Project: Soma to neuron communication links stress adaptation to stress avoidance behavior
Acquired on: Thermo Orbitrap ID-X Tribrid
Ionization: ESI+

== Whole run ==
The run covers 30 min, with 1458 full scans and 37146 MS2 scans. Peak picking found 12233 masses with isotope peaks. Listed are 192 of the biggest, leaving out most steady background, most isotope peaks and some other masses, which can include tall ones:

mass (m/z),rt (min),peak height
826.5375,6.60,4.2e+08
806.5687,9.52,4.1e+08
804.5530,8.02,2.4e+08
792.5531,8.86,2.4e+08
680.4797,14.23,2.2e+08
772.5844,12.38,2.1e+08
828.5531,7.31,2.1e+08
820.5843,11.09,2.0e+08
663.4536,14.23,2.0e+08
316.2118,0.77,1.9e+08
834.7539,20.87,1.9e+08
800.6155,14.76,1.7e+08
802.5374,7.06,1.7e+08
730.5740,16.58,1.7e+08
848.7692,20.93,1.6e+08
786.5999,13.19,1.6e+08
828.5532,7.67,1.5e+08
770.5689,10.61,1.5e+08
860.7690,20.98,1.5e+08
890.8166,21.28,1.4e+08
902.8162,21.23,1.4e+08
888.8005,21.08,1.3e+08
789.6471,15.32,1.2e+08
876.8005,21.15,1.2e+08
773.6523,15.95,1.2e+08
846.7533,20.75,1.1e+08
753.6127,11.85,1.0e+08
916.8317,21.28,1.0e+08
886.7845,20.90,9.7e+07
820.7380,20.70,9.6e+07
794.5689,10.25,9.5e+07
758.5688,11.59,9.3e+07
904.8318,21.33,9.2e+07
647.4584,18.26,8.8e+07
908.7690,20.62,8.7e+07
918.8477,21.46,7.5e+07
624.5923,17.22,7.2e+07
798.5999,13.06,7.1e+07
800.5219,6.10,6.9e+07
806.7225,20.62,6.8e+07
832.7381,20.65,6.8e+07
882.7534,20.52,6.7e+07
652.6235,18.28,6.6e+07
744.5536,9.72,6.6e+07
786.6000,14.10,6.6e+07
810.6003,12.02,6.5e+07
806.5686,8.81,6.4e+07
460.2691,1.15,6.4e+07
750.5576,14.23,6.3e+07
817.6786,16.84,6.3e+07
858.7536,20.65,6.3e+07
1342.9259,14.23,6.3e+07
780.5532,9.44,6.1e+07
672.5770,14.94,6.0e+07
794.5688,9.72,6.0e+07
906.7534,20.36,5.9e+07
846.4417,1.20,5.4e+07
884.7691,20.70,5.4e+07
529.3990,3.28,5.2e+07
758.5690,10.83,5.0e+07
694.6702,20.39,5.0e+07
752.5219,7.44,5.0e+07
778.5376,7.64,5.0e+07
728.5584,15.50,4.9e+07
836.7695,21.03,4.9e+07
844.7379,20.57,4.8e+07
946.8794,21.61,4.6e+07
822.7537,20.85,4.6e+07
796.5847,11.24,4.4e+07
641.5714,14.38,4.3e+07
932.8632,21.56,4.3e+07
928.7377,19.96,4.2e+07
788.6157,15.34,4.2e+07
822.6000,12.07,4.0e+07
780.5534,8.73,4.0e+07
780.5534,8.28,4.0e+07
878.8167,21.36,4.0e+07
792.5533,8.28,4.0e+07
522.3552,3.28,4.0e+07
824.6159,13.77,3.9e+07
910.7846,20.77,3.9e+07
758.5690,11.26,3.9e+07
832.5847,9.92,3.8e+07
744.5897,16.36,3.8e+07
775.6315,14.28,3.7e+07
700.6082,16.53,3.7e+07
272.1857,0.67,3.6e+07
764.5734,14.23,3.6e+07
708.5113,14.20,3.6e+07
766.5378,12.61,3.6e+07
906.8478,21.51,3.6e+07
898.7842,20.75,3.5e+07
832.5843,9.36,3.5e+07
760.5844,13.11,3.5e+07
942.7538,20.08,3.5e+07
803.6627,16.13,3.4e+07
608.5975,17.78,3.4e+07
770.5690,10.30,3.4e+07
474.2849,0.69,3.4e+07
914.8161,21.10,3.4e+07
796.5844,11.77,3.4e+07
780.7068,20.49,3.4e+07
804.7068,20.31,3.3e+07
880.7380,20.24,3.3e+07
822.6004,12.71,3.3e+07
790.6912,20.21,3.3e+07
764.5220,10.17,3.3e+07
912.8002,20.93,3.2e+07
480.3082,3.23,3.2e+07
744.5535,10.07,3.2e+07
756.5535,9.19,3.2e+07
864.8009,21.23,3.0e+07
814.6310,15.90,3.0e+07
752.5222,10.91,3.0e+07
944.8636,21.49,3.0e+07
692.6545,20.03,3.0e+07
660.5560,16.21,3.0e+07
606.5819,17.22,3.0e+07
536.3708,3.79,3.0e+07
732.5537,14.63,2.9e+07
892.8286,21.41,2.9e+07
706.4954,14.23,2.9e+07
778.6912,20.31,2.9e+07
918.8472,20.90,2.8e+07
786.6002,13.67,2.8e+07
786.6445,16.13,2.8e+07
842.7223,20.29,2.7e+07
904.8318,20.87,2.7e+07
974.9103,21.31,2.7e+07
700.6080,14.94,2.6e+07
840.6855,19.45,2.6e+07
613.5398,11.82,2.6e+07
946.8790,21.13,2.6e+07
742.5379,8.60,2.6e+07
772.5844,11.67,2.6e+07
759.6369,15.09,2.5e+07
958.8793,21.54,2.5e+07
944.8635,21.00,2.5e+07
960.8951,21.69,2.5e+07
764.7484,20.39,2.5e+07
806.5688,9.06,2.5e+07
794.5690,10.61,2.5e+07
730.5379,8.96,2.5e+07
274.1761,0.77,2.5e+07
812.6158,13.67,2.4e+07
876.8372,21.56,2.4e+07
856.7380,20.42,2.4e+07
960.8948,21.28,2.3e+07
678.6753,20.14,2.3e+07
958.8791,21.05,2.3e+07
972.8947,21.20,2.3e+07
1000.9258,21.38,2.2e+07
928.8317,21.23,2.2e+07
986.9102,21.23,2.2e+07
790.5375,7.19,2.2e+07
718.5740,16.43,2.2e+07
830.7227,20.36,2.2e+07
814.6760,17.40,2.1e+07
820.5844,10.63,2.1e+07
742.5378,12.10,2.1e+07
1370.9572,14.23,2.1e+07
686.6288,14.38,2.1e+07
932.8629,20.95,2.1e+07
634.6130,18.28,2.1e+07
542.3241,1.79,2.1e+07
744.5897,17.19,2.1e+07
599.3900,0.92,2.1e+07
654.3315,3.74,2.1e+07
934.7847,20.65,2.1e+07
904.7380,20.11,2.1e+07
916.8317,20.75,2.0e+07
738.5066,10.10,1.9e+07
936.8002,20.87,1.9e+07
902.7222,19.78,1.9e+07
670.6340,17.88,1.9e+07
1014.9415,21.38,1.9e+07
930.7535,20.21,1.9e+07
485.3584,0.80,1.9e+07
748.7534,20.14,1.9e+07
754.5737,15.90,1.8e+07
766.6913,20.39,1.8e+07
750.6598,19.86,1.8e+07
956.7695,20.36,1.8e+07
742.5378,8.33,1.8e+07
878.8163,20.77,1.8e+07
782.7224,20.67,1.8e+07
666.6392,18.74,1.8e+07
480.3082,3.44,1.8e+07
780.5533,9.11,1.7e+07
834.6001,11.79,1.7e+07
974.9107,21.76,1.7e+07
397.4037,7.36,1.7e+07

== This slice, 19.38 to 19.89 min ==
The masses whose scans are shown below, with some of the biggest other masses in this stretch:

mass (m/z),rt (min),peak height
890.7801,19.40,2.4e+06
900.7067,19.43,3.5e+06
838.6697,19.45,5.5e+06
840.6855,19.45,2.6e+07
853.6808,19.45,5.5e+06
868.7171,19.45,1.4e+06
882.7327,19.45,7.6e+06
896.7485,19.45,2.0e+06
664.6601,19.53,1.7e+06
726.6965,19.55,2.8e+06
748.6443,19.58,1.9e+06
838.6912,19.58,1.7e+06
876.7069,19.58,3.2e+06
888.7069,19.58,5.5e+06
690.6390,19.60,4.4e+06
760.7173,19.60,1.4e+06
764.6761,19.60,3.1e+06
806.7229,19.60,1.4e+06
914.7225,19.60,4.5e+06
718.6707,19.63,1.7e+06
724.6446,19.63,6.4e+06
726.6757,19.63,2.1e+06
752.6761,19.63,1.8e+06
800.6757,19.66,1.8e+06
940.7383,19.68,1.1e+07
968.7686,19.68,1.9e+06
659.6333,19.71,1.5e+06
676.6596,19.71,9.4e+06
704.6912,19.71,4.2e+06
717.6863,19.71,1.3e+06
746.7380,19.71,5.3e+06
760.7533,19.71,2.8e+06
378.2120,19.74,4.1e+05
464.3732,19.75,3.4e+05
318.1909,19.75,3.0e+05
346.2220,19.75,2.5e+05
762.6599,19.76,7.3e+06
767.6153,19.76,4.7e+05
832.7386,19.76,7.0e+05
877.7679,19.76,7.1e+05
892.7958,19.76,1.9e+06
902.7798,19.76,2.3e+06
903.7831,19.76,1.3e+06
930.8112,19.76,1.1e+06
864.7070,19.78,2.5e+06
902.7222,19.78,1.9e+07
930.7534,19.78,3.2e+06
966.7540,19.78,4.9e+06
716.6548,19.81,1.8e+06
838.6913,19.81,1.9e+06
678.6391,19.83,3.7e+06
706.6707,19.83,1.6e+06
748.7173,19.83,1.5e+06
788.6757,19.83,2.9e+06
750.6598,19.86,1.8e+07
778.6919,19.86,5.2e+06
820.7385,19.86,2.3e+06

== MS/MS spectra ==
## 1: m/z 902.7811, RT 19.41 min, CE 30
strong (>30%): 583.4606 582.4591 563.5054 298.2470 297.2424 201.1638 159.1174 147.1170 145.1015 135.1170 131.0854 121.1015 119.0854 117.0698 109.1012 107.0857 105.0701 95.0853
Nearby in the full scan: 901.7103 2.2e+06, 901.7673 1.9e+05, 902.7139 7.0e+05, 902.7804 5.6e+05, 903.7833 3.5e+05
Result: The ion is C56H104NO7+. This scan alone may not settle the call. Confidence 0.95. The spectrum may be mixed.
Peaks: m/z 95.0853 C7H11+; m/z 105.0701 C8H9+; m/z 107.0857 C8H11+; m/z 109.1012 C8H13+; m/z 117.0698 C9H9+; m/z 119.0854 C9H11+; m/z 121.1015 C9H13+; m/z 131.0854 C10H11+; m/z 135.1170 C10H15+; m/z 145.1015 C11H13+; m/z 147.1170 C11H15+; m/z 159.1174 C12H15+; m/z 201.1638 C15H21+; m/z 297.2424 C18H33O3+

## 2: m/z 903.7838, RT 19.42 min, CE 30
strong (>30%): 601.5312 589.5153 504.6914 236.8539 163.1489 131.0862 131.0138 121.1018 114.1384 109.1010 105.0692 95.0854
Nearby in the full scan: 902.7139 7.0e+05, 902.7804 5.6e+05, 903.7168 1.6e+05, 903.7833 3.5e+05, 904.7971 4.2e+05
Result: Tentative composition C56H104NO7+.

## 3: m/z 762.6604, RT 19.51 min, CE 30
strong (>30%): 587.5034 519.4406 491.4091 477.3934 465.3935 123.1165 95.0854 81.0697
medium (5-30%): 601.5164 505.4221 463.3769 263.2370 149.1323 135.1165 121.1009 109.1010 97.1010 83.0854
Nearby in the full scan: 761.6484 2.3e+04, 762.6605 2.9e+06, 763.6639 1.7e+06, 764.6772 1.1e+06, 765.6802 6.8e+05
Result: Lipid: TG 44:3 (C47H84O6, [M+NH4]+).
Peaks: m/z 81.0697 C6H9+; m/z 83.0854 C6H11+; m/z 95.0854 C7H11+; m/z 97.1010 C7H13+; m/z 109.1010 C8H13+; m/z 121.1009 C9H13+; m/z 123.1165 C9H15+; m/z 135.1165 C10H15+; m/z 149.1323 C11H17+; m/z 263.2370 C18H31O+; m/z 463.3769 C29H51O4+; m/z 465.3935 C29H53O4+; m/z 477.3934 C30H53O4+; m/z 491.4091 C31H55O4+; m/z 519.4406 C33H59O4+; m/z 587.5034 C38H67O4+; m/z 601.5164 C39H69O4+

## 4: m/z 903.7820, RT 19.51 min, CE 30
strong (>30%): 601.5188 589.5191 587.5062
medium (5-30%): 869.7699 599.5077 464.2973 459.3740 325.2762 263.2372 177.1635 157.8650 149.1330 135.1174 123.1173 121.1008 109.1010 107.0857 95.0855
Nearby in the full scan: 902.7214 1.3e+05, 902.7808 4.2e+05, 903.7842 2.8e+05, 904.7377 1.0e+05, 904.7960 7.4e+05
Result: Tentative composition C56H104NO7+.

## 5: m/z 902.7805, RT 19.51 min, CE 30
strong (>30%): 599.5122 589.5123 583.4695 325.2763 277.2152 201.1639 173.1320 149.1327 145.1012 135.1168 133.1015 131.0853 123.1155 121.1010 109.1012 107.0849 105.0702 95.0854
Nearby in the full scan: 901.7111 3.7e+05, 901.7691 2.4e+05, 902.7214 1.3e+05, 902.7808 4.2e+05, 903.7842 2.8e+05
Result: The ion is C56H104NO7+. Confidence 0.91. Likely class: Glycerolipids.
Peaks: m/z 95.0854 C7H11+; m/z 105.0702 C8H9+; m/z 107.0849 C8H11+; m/z 109.1012 C8H13+; m/z 121.1010 C9H13+; m/z 131.0853 C10H11+; m/z 133.1015 C10H13+; m/z 135.1168 C10H15+; m/z 145.1012 C11H13+; m/z 149.1327 C11H17+; m/z 173.1320 C13H17+; m/z 201.1639 C15H21+; m/z 277.2152 C18H29O2+; m/z 325.2763 C23H35N+•

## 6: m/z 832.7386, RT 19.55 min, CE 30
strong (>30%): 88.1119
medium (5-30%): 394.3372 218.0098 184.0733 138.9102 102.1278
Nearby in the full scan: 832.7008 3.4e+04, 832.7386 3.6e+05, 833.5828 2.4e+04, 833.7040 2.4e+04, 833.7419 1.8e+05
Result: Tentative composition C52H98NO6+. Confidence 0.75.

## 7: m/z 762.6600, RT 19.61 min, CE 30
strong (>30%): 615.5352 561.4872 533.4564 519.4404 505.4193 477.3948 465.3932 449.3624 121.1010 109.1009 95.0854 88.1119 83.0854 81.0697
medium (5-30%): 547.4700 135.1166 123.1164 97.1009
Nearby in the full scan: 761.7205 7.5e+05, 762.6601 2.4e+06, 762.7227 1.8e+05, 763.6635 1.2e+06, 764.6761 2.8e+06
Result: The ion is C47H88NO6+. Confidence 1.00.
Peaks: m/z 81.0697 C6H9+; m/z 83.0854 C6H11+; m/z 95.0854 C7H11+; m/z 97.1009 C7H13+; m/z 109.1009 C8H13+; m/z 121.1010 C9H13+; m/z 123.1164 C9H15+; m/z 135.1166 C10H15+; m/z 449.3624 C28H49O4+; m/z 465.3932 C29H53O4+; m/z 519.4404 C33H59O4+; m/z 533.4564 C34H61O4+; m/z 547.4700 C35H63O4+; m/z 561.4872 C36H65O4+; m/z 615.5352 C40H71O4+

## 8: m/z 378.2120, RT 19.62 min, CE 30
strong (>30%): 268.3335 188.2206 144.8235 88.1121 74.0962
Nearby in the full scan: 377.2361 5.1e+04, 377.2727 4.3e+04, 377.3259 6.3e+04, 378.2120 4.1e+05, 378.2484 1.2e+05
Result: Tentative composition C17H32NO8+. This scan alone may not settle the call. Much of the strong signal is not assigned to this ion.

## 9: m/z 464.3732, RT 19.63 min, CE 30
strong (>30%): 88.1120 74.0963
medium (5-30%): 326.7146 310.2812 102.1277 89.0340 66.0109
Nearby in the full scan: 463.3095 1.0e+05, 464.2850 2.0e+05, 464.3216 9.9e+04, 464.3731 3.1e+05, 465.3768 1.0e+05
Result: The ion is C28H50NO4+. Confidence 0.98.
Peaks: m/z 74.0963 C4H12N+; m/z 88.1120 C5H14N+; m/z 102.1277 C6H16N+

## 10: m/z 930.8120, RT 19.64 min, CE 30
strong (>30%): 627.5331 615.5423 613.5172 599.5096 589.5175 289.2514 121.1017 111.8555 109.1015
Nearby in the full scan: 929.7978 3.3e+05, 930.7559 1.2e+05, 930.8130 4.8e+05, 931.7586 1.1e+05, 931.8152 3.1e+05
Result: The ion is C58H108NO7+. This scan alone may not settle the call. Confidence 0.91.
Peaks: m/z 109.1015 C8H13+; m/z 121.1017 C9H13+; m/z 289.2514 C20H33O+; m/z 589.5175 C38H69O4+; m/z 613.5172 C40H69O4+; m/z 627.5331 C41H71O4+

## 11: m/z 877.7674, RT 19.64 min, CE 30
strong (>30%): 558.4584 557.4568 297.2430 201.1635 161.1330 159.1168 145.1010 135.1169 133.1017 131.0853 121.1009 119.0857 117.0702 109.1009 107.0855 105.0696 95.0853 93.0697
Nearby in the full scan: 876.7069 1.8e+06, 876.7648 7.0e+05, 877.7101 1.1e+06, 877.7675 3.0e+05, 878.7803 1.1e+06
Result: Tentative composition C54H102NO7+. The spectrum may be mixed.

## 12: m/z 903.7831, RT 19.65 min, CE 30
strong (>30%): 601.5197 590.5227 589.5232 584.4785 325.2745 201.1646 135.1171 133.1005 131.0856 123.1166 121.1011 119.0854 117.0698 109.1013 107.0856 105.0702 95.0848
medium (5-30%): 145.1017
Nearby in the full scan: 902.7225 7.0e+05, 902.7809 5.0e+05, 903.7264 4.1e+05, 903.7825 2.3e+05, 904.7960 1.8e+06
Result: Tentative composition C56H104NO7+. Confidence 0.89. Likely class: Glycerolipids. The selected precursor is its M+1 isotope peak. The spectrum may be mixed.

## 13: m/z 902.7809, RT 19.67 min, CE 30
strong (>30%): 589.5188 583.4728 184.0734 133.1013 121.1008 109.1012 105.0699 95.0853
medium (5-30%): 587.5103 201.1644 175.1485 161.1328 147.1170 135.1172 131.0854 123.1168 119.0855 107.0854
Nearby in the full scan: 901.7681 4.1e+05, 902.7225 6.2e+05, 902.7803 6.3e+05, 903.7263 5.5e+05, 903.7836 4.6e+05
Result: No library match. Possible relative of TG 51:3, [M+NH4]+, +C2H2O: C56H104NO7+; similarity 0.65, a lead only. No formula scored well. Low-mass fragments fit 147.1170 C11H15+, 133.1013 C10H13+, 131.0854 C10H11+, 123.1168 C9H15+, 121.1008 C9H13+, 119.0855 C9H11+, 109.1012 C8H13+, 107.0854 C8H11+, 105.0699 C8H9+, 95.0853 C7H11+.

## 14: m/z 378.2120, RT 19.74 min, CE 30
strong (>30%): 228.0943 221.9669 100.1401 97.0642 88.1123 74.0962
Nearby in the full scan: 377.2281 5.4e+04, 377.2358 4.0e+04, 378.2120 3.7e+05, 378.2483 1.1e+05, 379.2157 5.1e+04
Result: Tentative composition C17H32NO8+. This scan alone may not settle the call. Confidence 0.85.
Peaks: m/z 74.0962 C4H12N+; m/z 88.1123 C5H14N+; m/z 97.0642 C6H9O+

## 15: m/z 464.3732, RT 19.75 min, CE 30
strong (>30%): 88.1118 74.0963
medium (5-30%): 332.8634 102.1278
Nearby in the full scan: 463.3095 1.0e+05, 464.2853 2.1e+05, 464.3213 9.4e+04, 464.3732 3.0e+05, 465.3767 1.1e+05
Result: The ion is C28H50NO4+. Confidence 0.98.
Peaks: m/z 74.0963 C4H12N+; m/z 88.1118 C5H14N+; m/z 102.1278 C6H16N+

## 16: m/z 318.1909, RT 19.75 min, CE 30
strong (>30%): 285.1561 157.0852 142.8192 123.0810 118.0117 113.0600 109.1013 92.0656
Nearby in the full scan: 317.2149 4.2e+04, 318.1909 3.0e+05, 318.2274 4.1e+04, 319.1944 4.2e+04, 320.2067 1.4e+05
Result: The ion is C15H28NO6+. This scan alone may not settle the call. Confidence 0.94.
Peaks: m/z 109.1013 C8H13+; m/z 113.0600 C6H9O2+; m/z 123.0810 C8H11O+; m/z 157.0852 C8H13O3+; m/z 285.1561 C14H23NO5+•

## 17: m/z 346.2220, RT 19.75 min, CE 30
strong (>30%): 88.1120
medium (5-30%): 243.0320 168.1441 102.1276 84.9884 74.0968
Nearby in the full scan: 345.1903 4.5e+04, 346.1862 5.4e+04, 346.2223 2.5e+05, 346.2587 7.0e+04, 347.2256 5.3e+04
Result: Tentative composition C17H32NO6+. This scan alone may not settle the call. Confidence 0.88.
Structure candidates for C17H28O6 [M+NH4]+, most likely first: CCCCCCCCCCC(C(=O)O)C1(C(=O)O)CCC(=O)O1 (21%); not listed (79%)
Peaks: m/z 74.0968 C4H12N+; m/z 88.1120 C5H14N+; m/z 102.1276 C6H16N+

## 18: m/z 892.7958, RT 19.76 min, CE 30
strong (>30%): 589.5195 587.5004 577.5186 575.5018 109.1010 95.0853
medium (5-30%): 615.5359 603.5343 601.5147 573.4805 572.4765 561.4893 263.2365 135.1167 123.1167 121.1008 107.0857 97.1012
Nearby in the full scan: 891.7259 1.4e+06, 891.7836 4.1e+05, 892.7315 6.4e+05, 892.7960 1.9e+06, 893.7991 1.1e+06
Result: C55H106NO7+; most likely C55H102O7 as [M+NH4]+. No structure assigned. Confidence 0.96.
Peaks: m/z 95.0853 C7H11+; m/z 97.1012 C7H13+; m/z 107.0857 C8H11+; m/z 109.1010 C8H13+; m/z 121.1008 C9H13+; m/z 123.1167 C9H15+; m/z 135.1167 C10H15+; m/z 263.2365 C18H31O+; m/z 575.5018 C37H67O4+; m/z 577.5186 C37H69O4+; m/z 589.5195 C38H69O4+; m/z 603.5343 C39H71O4+

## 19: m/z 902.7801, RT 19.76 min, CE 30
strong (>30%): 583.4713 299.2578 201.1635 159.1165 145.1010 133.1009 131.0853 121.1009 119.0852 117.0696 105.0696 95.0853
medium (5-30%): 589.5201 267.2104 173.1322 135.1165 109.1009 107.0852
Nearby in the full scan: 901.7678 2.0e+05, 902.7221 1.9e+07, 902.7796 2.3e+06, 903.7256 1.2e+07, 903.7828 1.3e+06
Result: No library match. No formula scored well. Low-mass fragments fit 173.1322 C13H17+, 159.1165 C12H15+, 145.1010 C11H13+, 135.1165 C10H15+, 133.1009 C10H13+, 131.0853 C10H11+, 121.1009 C9H13+, 119.0852 C9H11+, 117.0696 C9H9+, 109.1009 C8H13+, 107.0852 C8H11+, 105.0696 C8H9+, 95.0853 C7H11+. The spectrum may be mixed.

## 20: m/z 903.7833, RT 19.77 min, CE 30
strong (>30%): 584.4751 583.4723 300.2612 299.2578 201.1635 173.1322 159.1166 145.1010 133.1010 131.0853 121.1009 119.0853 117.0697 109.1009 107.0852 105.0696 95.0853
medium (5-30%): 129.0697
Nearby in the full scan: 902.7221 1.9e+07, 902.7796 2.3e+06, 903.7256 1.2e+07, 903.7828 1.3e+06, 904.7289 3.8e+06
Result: Tentative composition C56H104NO7+. Confidence 0.89. Likely class: Glycerolipids. The selected precursor is its M+1 isotope peak. The spectrum may be mixed.

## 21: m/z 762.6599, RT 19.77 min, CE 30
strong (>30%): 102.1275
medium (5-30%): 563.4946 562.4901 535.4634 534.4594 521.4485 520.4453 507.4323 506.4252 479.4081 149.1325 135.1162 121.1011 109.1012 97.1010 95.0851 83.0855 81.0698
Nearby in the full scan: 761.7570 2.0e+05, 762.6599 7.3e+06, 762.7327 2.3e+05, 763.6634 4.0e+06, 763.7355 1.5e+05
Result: The ion is C47H88NO6+. Confidence 0.97.
Peaks: m/z 81.0698 C6H9+; m/z 83.0855 C6H11+; m/z 95.0851 C7H11+; m/z 97.1010 C7H13+; m/z 109.1012 C8H13+; m/z 121.1011 C9H13+; m/z 135.1162 C10H15+; m/z 149.1325 C11H17+; m/z 479.4081 C30H55O4+

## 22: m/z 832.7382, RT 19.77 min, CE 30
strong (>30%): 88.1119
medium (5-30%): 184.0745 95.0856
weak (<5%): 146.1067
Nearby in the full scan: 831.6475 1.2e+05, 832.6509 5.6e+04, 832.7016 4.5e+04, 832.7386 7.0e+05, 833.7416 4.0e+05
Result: The ion is C52H98NO6+. Confidence 0.96. Likely class: Glycerolipids.
Peaks: m/z 95.0856 C7H11+

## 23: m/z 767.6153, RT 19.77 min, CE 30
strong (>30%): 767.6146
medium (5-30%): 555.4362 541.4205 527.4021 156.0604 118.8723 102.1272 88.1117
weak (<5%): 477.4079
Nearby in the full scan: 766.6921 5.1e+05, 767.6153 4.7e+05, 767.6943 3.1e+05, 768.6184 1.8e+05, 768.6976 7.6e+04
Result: This mass peaks at the same time as that of scan 3, and the two masses fit one molecule, C47H84O6, as [M+NH4]+ there and [M+Na]+ here. That would make the ion C47H84NaO6+.

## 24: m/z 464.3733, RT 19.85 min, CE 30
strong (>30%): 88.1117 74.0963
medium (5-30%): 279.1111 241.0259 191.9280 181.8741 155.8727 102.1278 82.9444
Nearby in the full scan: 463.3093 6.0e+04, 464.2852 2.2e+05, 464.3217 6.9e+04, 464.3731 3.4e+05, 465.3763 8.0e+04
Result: The ion is C28H50NO4+. Confidence 0.98.
Peaks: m/z 74.0963 C4H12N+; m/z 88.1117 C5H14N+; m/z 102.1278 C6H16N+

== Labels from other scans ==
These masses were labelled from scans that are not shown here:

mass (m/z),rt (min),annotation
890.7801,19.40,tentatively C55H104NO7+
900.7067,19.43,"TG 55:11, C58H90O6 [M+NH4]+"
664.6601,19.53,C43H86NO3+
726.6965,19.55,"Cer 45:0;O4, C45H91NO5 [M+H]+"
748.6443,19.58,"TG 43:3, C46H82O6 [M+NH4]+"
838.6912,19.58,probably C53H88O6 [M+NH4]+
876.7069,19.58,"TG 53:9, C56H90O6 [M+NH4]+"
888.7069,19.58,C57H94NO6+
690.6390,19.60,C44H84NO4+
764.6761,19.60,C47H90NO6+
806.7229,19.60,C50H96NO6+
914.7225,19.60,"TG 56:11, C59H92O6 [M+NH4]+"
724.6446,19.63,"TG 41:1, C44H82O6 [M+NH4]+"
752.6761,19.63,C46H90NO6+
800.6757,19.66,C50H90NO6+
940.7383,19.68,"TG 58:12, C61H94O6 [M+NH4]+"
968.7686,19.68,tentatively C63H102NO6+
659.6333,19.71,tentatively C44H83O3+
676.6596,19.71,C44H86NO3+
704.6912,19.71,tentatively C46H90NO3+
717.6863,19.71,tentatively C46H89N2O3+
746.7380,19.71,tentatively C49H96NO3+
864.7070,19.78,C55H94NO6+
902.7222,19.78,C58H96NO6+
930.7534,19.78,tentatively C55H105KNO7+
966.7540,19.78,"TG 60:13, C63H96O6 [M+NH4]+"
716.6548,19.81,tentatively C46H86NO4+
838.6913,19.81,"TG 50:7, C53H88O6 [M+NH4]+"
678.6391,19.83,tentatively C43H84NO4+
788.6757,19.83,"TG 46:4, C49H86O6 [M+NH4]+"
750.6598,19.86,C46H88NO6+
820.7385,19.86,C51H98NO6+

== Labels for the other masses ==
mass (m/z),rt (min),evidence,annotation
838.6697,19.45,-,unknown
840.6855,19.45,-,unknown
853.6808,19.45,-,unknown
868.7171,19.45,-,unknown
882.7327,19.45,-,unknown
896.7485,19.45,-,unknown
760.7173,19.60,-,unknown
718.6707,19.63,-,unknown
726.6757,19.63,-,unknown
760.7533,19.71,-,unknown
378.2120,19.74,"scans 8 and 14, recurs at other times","tentatively C17H32NO8+ (the spectrum may be mixed) (perhaps background, or a peak's tail)"
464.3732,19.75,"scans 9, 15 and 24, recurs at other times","C28H50NO4+ (perhaps background, or a peak's tail)"
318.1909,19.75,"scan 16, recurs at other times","probably C15H28NO6+ (perhaps background, or a peak's tail)"
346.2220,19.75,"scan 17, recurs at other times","tentatively C17H32NO6+ (perhaps background, or a peak's tail)"
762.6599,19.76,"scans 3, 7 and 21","TG 44:3, C47H84O6 [M+NH4]+"
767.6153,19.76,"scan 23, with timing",probably [M+Na]+ of the molecule that gives 762.6599 (TG 44:3)
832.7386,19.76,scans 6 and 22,tentatively C52H98NO6+
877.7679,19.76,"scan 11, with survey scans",probably an isotope peak of 876.7645
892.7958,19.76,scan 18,probably C55H102O7 [M+NH4]+
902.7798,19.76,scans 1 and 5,probably C56H104NO7+ (the spectrum may be mixed)
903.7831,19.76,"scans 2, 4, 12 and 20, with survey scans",probably an isotope peak of 902.7798
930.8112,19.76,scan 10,probably C58H108NO7+
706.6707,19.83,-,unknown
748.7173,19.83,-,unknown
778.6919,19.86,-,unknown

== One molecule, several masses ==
- At 19.76 min, 2 masses probably come from one molecule, TG 44:3 (C47H84O6): 762.6599 [M+NH4]+ and 767.6153 [M+Na]+.